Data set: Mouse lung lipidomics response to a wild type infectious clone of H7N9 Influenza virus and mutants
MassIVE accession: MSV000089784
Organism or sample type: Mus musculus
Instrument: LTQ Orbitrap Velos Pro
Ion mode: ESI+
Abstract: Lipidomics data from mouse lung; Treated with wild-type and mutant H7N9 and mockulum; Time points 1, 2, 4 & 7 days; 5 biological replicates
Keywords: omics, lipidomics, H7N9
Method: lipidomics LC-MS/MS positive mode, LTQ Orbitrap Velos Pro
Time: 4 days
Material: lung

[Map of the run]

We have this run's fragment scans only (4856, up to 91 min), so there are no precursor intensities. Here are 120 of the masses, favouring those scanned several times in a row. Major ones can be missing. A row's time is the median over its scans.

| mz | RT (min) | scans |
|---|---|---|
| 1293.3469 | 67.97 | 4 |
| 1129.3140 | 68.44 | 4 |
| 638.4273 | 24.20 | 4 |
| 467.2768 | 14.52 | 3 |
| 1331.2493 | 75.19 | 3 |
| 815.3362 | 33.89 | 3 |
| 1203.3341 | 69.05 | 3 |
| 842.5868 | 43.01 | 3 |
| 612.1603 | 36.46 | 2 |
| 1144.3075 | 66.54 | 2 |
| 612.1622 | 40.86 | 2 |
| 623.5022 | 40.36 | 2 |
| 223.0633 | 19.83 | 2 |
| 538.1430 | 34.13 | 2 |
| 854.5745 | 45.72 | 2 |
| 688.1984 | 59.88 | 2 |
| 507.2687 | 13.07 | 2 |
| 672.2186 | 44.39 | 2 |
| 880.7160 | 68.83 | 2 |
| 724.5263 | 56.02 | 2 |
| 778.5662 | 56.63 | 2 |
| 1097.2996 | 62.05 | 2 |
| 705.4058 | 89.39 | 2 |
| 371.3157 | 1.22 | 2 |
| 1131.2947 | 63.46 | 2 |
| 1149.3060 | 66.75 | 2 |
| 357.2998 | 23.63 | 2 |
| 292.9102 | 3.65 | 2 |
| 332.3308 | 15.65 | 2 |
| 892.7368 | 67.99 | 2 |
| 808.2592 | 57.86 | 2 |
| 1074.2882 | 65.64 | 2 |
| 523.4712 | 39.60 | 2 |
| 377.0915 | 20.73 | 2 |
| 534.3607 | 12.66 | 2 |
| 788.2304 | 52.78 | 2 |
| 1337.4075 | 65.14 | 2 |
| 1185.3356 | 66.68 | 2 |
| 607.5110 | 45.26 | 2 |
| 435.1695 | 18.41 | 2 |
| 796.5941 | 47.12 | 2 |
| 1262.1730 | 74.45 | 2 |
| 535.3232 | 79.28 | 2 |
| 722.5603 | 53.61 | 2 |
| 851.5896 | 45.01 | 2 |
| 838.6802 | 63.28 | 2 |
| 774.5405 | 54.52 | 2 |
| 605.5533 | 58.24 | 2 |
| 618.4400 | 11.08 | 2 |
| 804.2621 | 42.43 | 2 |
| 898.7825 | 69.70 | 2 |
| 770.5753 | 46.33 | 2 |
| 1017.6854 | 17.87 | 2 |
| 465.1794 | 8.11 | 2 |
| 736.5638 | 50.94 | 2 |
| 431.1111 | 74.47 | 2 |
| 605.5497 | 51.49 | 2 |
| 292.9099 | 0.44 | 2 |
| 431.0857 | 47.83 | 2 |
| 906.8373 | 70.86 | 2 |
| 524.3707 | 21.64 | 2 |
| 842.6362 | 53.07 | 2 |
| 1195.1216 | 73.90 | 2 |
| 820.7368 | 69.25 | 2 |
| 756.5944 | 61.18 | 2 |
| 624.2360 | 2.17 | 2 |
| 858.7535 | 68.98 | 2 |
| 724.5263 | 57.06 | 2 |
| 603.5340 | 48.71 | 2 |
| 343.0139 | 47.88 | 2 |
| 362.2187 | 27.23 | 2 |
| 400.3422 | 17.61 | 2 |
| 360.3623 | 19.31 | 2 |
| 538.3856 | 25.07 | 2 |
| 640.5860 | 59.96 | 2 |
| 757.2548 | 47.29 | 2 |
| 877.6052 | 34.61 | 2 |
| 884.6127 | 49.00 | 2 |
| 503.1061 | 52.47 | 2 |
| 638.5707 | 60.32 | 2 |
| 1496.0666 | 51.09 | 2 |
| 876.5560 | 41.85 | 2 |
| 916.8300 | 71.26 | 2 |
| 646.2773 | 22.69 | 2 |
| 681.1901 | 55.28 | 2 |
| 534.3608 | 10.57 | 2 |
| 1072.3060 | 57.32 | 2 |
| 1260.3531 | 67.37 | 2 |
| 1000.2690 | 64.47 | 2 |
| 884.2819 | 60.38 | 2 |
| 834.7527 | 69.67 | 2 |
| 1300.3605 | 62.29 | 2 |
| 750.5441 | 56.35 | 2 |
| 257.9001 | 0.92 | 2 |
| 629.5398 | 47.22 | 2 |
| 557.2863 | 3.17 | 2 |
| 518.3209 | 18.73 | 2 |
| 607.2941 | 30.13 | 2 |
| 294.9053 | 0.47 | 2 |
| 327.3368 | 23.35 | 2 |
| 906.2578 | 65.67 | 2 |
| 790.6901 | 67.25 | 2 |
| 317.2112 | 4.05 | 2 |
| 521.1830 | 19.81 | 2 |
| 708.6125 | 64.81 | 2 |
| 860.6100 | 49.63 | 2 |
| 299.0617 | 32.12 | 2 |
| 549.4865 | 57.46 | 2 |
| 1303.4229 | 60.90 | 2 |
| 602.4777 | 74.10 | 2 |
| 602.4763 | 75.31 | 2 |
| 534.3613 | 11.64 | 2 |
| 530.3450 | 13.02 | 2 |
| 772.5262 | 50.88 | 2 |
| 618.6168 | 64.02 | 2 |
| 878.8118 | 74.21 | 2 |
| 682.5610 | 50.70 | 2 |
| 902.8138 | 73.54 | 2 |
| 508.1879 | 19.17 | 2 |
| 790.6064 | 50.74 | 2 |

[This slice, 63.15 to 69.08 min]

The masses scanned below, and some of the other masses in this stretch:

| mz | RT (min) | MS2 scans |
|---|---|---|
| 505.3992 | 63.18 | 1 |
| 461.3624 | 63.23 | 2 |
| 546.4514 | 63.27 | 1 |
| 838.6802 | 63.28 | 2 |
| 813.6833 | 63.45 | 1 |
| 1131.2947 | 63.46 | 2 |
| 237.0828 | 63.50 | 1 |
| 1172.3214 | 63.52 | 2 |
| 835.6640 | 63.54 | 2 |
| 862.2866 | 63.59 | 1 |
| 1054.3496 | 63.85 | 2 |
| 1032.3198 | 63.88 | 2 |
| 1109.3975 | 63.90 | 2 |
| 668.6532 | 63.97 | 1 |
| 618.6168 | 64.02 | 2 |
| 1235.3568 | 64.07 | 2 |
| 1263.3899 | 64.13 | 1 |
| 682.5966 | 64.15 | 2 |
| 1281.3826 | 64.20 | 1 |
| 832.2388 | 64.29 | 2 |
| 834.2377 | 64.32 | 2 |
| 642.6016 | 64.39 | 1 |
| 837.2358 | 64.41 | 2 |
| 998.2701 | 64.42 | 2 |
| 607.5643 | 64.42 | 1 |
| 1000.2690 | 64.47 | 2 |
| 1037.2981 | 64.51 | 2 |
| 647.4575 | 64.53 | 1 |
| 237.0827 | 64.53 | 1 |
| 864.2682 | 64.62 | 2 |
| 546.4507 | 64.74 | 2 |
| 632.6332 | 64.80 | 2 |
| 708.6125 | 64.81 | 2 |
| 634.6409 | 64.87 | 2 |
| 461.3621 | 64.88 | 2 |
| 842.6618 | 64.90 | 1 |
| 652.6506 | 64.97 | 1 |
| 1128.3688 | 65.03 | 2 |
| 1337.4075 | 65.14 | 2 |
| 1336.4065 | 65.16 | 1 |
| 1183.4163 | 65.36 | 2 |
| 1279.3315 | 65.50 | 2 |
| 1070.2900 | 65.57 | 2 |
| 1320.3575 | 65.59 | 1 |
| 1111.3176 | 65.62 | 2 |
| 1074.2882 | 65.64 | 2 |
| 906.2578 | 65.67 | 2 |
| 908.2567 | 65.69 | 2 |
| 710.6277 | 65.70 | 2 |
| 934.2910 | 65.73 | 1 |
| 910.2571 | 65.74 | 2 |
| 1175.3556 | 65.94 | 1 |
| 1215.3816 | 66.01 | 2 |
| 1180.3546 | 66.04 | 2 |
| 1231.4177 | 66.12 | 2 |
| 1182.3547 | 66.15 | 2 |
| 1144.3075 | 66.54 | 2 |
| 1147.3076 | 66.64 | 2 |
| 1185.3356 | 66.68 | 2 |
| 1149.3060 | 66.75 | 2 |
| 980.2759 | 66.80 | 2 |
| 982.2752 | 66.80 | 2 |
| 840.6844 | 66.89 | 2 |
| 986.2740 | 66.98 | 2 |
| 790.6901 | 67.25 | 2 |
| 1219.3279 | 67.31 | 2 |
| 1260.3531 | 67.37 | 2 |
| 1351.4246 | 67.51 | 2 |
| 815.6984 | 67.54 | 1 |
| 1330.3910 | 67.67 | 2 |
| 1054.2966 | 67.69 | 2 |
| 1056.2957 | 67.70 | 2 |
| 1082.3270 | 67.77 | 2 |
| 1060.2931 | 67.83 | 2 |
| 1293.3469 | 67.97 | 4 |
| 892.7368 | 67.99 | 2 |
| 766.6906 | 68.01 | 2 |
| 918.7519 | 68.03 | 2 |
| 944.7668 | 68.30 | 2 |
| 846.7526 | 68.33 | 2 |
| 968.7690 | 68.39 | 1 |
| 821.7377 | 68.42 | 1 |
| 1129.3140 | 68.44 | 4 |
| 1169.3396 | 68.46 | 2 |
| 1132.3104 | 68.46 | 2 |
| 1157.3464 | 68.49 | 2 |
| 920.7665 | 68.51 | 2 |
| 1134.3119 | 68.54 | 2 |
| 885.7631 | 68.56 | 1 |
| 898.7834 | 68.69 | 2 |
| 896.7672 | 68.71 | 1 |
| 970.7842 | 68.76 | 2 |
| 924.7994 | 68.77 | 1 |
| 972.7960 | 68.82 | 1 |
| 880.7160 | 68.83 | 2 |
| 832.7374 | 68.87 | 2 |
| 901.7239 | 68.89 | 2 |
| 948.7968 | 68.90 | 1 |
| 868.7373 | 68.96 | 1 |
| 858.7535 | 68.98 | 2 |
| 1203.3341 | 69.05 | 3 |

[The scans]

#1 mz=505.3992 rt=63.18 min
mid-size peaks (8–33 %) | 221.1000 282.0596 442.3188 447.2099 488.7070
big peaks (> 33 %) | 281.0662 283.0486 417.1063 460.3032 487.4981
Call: Likely siloxane background ion. This scan alone may not settle the call.

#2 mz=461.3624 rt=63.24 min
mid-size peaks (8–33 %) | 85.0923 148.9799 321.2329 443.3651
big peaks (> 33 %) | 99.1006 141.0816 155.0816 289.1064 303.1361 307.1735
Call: Composition C29H49O4+; not identified further. This scan alone may not settle the call. Some main peaks are unassigned, so the spectrum may be mixed.

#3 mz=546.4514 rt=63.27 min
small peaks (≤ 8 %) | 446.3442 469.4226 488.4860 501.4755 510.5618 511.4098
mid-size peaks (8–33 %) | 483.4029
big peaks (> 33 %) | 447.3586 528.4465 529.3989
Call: Tentative composition C34H60NO4+. This scan alone may not settle the call.

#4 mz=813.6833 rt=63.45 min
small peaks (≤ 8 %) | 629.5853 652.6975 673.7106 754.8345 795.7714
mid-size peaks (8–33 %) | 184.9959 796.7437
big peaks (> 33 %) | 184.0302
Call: [M+H]+ of SM 42:2;O2, C47H93N2O6P. Another ion of the same compound would help confirm this.

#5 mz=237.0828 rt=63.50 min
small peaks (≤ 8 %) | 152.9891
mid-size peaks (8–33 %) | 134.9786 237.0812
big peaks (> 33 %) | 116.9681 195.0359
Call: Likely inorganic or metal-containing ion.

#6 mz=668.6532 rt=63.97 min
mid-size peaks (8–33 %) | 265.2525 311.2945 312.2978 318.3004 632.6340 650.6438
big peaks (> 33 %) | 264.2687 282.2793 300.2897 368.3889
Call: Mass differences fit H2O to 650.6438, 2 H2O to 632.6340. Tentatively the lipid Cer 42:0;O3 (C42H85NO4, [M+H]+).

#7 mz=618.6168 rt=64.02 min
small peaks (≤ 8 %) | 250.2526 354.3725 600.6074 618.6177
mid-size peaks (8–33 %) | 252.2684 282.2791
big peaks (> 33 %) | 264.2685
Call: Cer 18:1;O2/23:0, C41H81NO3, [M+H-H2O]+; ceramide by its class-specific fragments.

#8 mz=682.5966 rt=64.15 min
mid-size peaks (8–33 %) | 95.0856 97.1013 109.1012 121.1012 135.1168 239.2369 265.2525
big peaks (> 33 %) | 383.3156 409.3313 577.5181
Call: C41H80NO6+; most likely C41H76O6 as [M+NH4]+. No structure assigned. Likely class: Glycerolipids.

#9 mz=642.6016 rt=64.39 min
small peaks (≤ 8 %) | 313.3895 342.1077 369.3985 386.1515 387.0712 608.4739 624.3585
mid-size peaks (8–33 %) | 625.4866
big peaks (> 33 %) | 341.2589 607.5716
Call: Tentative composition C39H80NO5+.

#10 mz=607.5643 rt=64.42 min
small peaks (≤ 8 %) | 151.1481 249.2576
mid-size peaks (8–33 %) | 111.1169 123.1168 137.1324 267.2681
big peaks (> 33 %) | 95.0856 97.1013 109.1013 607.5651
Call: Composition C39H75O4+; not identified further. Likely class: Glycerolipids.

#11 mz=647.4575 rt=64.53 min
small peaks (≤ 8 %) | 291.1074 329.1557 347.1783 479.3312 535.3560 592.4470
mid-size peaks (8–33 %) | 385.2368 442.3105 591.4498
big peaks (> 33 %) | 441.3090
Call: Composition C42H64O3P+; not identified further. This scan alone may not settle the call.

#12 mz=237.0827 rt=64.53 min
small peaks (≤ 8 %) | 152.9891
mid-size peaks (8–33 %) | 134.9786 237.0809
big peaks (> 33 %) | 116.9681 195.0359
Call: Likely inorganic or metal-containing ion.

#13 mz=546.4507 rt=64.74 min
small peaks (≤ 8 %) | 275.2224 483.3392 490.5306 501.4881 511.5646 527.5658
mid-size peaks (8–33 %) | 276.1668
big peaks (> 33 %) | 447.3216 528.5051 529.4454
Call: Composition C34H60NO4+; not identified further. This scan alone may not settle the call.

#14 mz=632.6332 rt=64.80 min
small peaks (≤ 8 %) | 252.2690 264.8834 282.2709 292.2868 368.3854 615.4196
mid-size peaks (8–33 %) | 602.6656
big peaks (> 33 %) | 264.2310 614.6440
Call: Composition C42H82NO2+; not identified further. This scan alone may not settle the call. Some main peaks are unassigned, so the spectrum may be mixed.

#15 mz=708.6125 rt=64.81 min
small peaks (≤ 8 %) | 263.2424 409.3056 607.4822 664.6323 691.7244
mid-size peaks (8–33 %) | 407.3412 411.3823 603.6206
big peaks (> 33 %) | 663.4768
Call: Composition C43H82NO6+; not identified further. This scan alone may not settle the call. Some main peaks are unassigned, so the spectrum may be mixed.

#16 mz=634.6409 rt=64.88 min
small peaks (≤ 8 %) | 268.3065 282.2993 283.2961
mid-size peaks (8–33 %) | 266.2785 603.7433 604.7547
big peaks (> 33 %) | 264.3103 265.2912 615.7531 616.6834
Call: Tentative composition C42H82NO2+. The selected precursor is its M+2 isotope peak.

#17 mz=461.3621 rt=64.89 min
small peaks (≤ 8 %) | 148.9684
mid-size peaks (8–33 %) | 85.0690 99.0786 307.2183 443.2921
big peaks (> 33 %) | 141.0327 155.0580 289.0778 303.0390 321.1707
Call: Composition C29H49O4+; not identified further. This scan alone may not settle the call. Some main peaks are unassigned, so the spectrum may be mixed.

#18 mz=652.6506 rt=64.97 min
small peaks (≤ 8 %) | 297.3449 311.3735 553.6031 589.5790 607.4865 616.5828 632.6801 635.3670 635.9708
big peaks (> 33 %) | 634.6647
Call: Tentative composition C42H84NO3+. The selected precursor is its M+2 isotope peak.

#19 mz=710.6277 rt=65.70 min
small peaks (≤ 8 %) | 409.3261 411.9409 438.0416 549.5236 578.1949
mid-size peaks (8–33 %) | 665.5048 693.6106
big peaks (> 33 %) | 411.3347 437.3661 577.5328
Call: Composition C43H84NO6+; not identified further. Likely class: Glycerolipids. This scan alone may not settle the call.

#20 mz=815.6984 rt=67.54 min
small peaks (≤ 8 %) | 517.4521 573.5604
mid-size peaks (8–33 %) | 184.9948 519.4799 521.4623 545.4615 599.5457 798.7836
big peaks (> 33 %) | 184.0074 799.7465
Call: Tentative composition C47H96N2O6P+.

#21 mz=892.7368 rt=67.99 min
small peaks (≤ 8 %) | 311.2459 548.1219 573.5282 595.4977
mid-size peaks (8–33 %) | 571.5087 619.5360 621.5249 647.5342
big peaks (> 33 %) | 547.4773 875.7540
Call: Composition C57H98NO6+; not identified further. Likely class: Glycerolipids.

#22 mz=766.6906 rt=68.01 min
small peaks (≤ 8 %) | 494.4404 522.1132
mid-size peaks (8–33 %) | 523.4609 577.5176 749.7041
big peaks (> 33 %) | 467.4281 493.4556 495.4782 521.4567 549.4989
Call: C47H92NO6+; most likely C47H88O6 as [M+NH4]+. No structure assigned. Likely class: Glycerolipids.

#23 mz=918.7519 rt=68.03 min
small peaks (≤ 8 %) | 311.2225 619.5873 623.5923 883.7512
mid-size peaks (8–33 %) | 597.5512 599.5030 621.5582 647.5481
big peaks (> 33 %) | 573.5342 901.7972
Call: Tentative composition C59H100NO6+. Likely class: Glycerolipids.

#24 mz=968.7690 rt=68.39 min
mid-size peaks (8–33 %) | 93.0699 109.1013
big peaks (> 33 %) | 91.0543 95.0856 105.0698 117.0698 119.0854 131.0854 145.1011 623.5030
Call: [M+NH4]+ of TG 60:12, C63H98O6 (rule-based lipid annotation).

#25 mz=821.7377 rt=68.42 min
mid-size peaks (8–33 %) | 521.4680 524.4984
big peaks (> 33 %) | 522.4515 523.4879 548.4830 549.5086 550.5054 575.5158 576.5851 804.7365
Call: Tentative composition C55H97O4+.

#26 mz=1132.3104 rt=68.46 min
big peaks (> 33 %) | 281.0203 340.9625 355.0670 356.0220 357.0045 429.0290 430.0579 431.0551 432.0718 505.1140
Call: Likely siloxane background ion. This scan alone may not settle the call.

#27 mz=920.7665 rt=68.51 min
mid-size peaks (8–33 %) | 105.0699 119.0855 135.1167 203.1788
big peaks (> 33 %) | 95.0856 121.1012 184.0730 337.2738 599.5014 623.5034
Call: triacylglycerol; TG 56:8; C59H98O6; [M+NH4]+.

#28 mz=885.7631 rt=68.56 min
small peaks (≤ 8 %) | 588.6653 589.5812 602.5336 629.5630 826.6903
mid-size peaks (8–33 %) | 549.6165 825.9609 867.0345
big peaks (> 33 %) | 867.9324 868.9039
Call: Tentative composition C55H101N2O6+. Another ion of the same compound would help confirm this. Some main peaks are unassigned, so the spectrum may be mixed.

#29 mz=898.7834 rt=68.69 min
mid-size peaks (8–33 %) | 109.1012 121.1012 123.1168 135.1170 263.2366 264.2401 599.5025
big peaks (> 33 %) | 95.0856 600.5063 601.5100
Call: Composition C57H104NO6+; not identified further.

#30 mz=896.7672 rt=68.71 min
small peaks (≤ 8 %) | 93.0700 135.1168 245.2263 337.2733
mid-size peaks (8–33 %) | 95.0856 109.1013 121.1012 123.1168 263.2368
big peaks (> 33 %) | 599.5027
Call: triacylglycerol; TG 54:6; C57H98O6; [M+NH4]+.

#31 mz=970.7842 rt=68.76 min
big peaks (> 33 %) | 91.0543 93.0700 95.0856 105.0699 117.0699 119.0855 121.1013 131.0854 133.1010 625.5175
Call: triacylglycerol; TG 60:11; C63H100O6; [M+NH4]+. Only the total of carbons and double bonds is known.

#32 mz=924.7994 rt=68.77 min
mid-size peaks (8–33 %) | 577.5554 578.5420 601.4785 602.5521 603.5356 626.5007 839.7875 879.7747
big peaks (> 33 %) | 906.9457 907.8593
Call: Tentative composition C59H106NO6+.

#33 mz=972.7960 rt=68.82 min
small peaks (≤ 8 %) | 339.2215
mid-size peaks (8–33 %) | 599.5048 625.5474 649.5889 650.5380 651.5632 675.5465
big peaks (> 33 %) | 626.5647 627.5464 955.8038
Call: Tentative composition C63H106NO6+. This scan alone may not settle the call.

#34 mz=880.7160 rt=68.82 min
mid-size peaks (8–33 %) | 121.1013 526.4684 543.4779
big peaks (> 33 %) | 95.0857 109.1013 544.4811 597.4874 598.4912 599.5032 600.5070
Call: Fragments with one fitting formula: 121.1013 C9H13+, 109.1013 C8H13+, 95.0857 C7H11+. Formula: undetermined. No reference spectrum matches.

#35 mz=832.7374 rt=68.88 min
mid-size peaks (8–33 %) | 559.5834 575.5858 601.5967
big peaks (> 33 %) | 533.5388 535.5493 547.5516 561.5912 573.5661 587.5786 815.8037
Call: Tentative composition C52H98NO6+. This scan alone may not settle the call.

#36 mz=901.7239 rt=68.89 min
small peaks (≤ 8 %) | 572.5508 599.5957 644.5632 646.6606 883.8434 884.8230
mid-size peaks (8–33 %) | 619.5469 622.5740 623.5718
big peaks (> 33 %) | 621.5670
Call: Composition C57H98NaO6+; not identified further. This scan alone may not settle the call.

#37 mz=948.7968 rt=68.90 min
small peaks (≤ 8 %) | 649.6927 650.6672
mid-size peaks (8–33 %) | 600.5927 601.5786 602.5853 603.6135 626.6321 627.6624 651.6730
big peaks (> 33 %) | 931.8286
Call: Tentative composition C61H106NO6+. This scan alone may not settle the call.

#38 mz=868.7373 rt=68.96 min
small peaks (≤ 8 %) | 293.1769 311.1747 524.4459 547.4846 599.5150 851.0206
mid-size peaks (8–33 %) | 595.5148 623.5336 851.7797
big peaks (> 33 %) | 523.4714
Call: C55H98NO6+; most likely C55H94O6 as [M+NH4]+. No structure assigned. Likely class: Glycerolipids.

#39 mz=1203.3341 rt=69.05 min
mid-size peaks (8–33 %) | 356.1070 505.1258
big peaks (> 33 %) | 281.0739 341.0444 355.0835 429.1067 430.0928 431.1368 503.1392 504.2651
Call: Likely siloxane background ion. This scan alone may not settle the call.

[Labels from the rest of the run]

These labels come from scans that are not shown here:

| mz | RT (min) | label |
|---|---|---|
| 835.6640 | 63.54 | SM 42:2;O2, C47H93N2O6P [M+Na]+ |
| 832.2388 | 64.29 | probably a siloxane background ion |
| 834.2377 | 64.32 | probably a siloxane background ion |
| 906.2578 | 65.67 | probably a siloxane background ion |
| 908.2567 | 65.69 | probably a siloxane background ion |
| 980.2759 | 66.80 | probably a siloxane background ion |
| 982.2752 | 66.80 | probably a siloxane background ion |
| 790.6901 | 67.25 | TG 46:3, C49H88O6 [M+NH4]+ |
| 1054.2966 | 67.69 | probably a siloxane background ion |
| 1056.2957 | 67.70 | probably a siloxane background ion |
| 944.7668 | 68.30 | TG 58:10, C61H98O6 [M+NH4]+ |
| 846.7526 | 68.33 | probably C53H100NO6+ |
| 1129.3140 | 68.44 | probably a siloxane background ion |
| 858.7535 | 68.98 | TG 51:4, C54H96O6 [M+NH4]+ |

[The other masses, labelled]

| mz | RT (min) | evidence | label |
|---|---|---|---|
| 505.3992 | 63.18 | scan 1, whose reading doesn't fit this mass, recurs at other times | unassigned (perhaps background, or a peak's tail) |
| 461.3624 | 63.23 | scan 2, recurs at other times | probably C29H49O4+ (the spectrum may be mixed) (perhaps background, or a peak's tail) |
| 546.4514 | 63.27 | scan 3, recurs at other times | tentatively C34H60NO4+ (perhaps background, or a peak's tail) |
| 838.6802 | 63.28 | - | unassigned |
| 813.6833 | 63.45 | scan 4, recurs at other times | likely SM 42:2;O2, C47H93N2O6P [M+H]+ (perhaps background, or a peak's tail) |
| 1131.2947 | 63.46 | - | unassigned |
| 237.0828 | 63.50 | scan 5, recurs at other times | probably an inorganic or metal-containing ion (perhaps background, or a peak's tail) |
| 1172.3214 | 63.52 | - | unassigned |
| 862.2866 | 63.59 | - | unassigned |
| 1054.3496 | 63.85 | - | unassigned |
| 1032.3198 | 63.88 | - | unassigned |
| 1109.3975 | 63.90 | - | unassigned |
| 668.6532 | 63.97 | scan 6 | tentatively Cer 42:0;O3, C42H85NO4 [M+H]+ |
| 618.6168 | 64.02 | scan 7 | Cer 18:1;O2/23:0, C41H81NO3 [M+H-H2O]+ |
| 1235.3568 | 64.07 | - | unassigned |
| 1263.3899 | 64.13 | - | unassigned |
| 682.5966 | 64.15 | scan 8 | probably C41H76O6 [M+NH4]+ |
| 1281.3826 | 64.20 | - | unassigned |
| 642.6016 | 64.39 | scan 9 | tentatively C39H80NO5+ |
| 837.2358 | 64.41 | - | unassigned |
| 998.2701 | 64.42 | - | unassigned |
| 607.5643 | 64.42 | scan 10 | C39H75O4+ |
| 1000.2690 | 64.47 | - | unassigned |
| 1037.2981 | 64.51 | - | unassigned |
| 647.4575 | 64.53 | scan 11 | probably C42H64O3P+ |
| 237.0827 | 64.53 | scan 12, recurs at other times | probably an inorganic or metal-containing ion (perhaps background, or a peak's tail) |
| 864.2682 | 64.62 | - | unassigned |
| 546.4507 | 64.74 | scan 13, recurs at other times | probably C34H60NO4+ (perhaps background, or a peak's tail) |
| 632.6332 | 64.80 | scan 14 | probably C42H82NO2+ (the spectrum may be mixed) |
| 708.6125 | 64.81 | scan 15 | probably C43H82NO6+ (the spectrum may be mixed) |
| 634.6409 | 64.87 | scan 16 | perhaps an isotope peak of C42H82NO2+ |
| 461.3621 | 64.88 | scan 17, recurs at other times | probably C29H49O4+ (the spectrum may be mixed) (perhaps background, or a peak's tail) |
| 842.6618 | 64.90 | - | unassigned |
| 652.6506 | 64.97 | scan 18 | perhaps an isotope peak of C42H84NO3+ |
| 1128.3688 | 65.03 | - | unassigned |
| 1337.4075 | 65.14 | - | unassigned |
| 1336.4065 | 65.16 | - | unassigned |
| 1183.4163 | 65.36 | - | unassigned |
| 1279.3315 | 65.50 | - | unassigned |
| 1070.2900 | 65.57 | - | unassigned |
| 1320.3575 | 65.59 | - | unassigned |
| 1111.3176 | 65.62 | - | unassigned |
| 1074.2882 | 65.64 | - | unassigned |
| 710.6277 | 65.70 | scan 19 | probably C43H84NO6+ |
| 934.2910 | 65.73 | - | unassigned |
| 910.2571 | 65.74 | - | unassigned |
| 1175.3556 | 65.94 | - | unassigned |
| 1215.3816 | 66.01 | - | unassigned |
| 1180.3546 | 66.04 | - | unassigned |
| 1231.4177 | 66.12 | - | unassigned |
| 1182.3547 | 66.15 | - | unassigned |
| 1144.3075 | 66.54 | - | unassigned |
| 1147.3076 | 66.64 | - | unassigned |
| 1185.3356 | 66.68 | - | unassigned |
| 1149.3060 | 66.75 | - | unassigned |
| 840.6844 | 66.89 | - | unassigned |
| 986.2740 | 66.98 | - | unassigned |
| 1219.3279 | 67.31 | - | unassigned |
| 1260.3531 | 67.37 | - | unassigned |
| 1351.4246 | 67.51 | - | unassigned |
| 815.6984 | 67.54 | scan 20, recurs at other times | tentatively C47H96N2O6P+ (perhaps background, or a peak's tail) |
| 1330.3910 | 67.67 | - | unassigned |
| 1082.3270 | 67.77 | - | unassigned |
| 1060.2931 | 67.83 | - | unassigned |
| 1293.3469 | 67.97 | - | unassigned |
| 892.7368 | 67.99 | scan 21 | C57H98NO6+ |
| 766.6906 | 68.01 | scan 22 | probably C47H88O6 [M+NH4]+ |
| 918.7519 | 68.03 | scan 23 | tentatively C59H100NO6+ |
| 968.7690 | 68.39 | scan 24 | TG 60:12, C63H98O6 [M+NH4]+ |
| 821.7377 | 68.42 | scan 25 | tentatively C55H97O4+ |
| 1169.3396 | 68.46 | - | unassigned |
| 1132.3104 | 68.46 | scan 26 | probably a siloxane background ion |
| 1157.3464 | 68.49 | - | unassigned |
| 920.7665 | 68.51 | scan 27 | TG 56:8, C59H98O6 [M+NH4]+ |
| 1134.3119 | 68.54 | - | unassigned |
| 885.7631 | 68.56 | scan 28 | tentatively C55H101N2O6+ (the spectrum may be mixed) |
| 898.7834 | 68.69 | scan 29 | probably C57H104NO6+ |
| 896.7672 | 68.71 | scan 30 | TG 54:6, C57H98O6 [M+NH4]+ |
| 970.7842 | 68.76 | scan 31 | TG 60:11, C63H100O6 [M+NH4]+ |
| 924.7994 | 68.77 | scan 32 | tentatively C59H106NO6+ |
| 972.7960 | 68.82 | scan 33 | tentatively C63H106NO6+ |
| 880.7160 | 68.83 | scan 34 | unassigned |
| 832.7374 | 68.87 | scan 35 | tentatively C52H98NO6+ |
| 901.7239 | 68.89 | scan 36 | probably C57H98NaO6+ |
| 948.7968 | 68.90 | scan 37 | tentatively C61H106NO6+ |
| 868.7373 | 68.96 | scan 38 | probably C55H94O6 [M+NH4]+ |
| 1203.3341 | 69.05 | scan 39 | probably a siloxane background ion |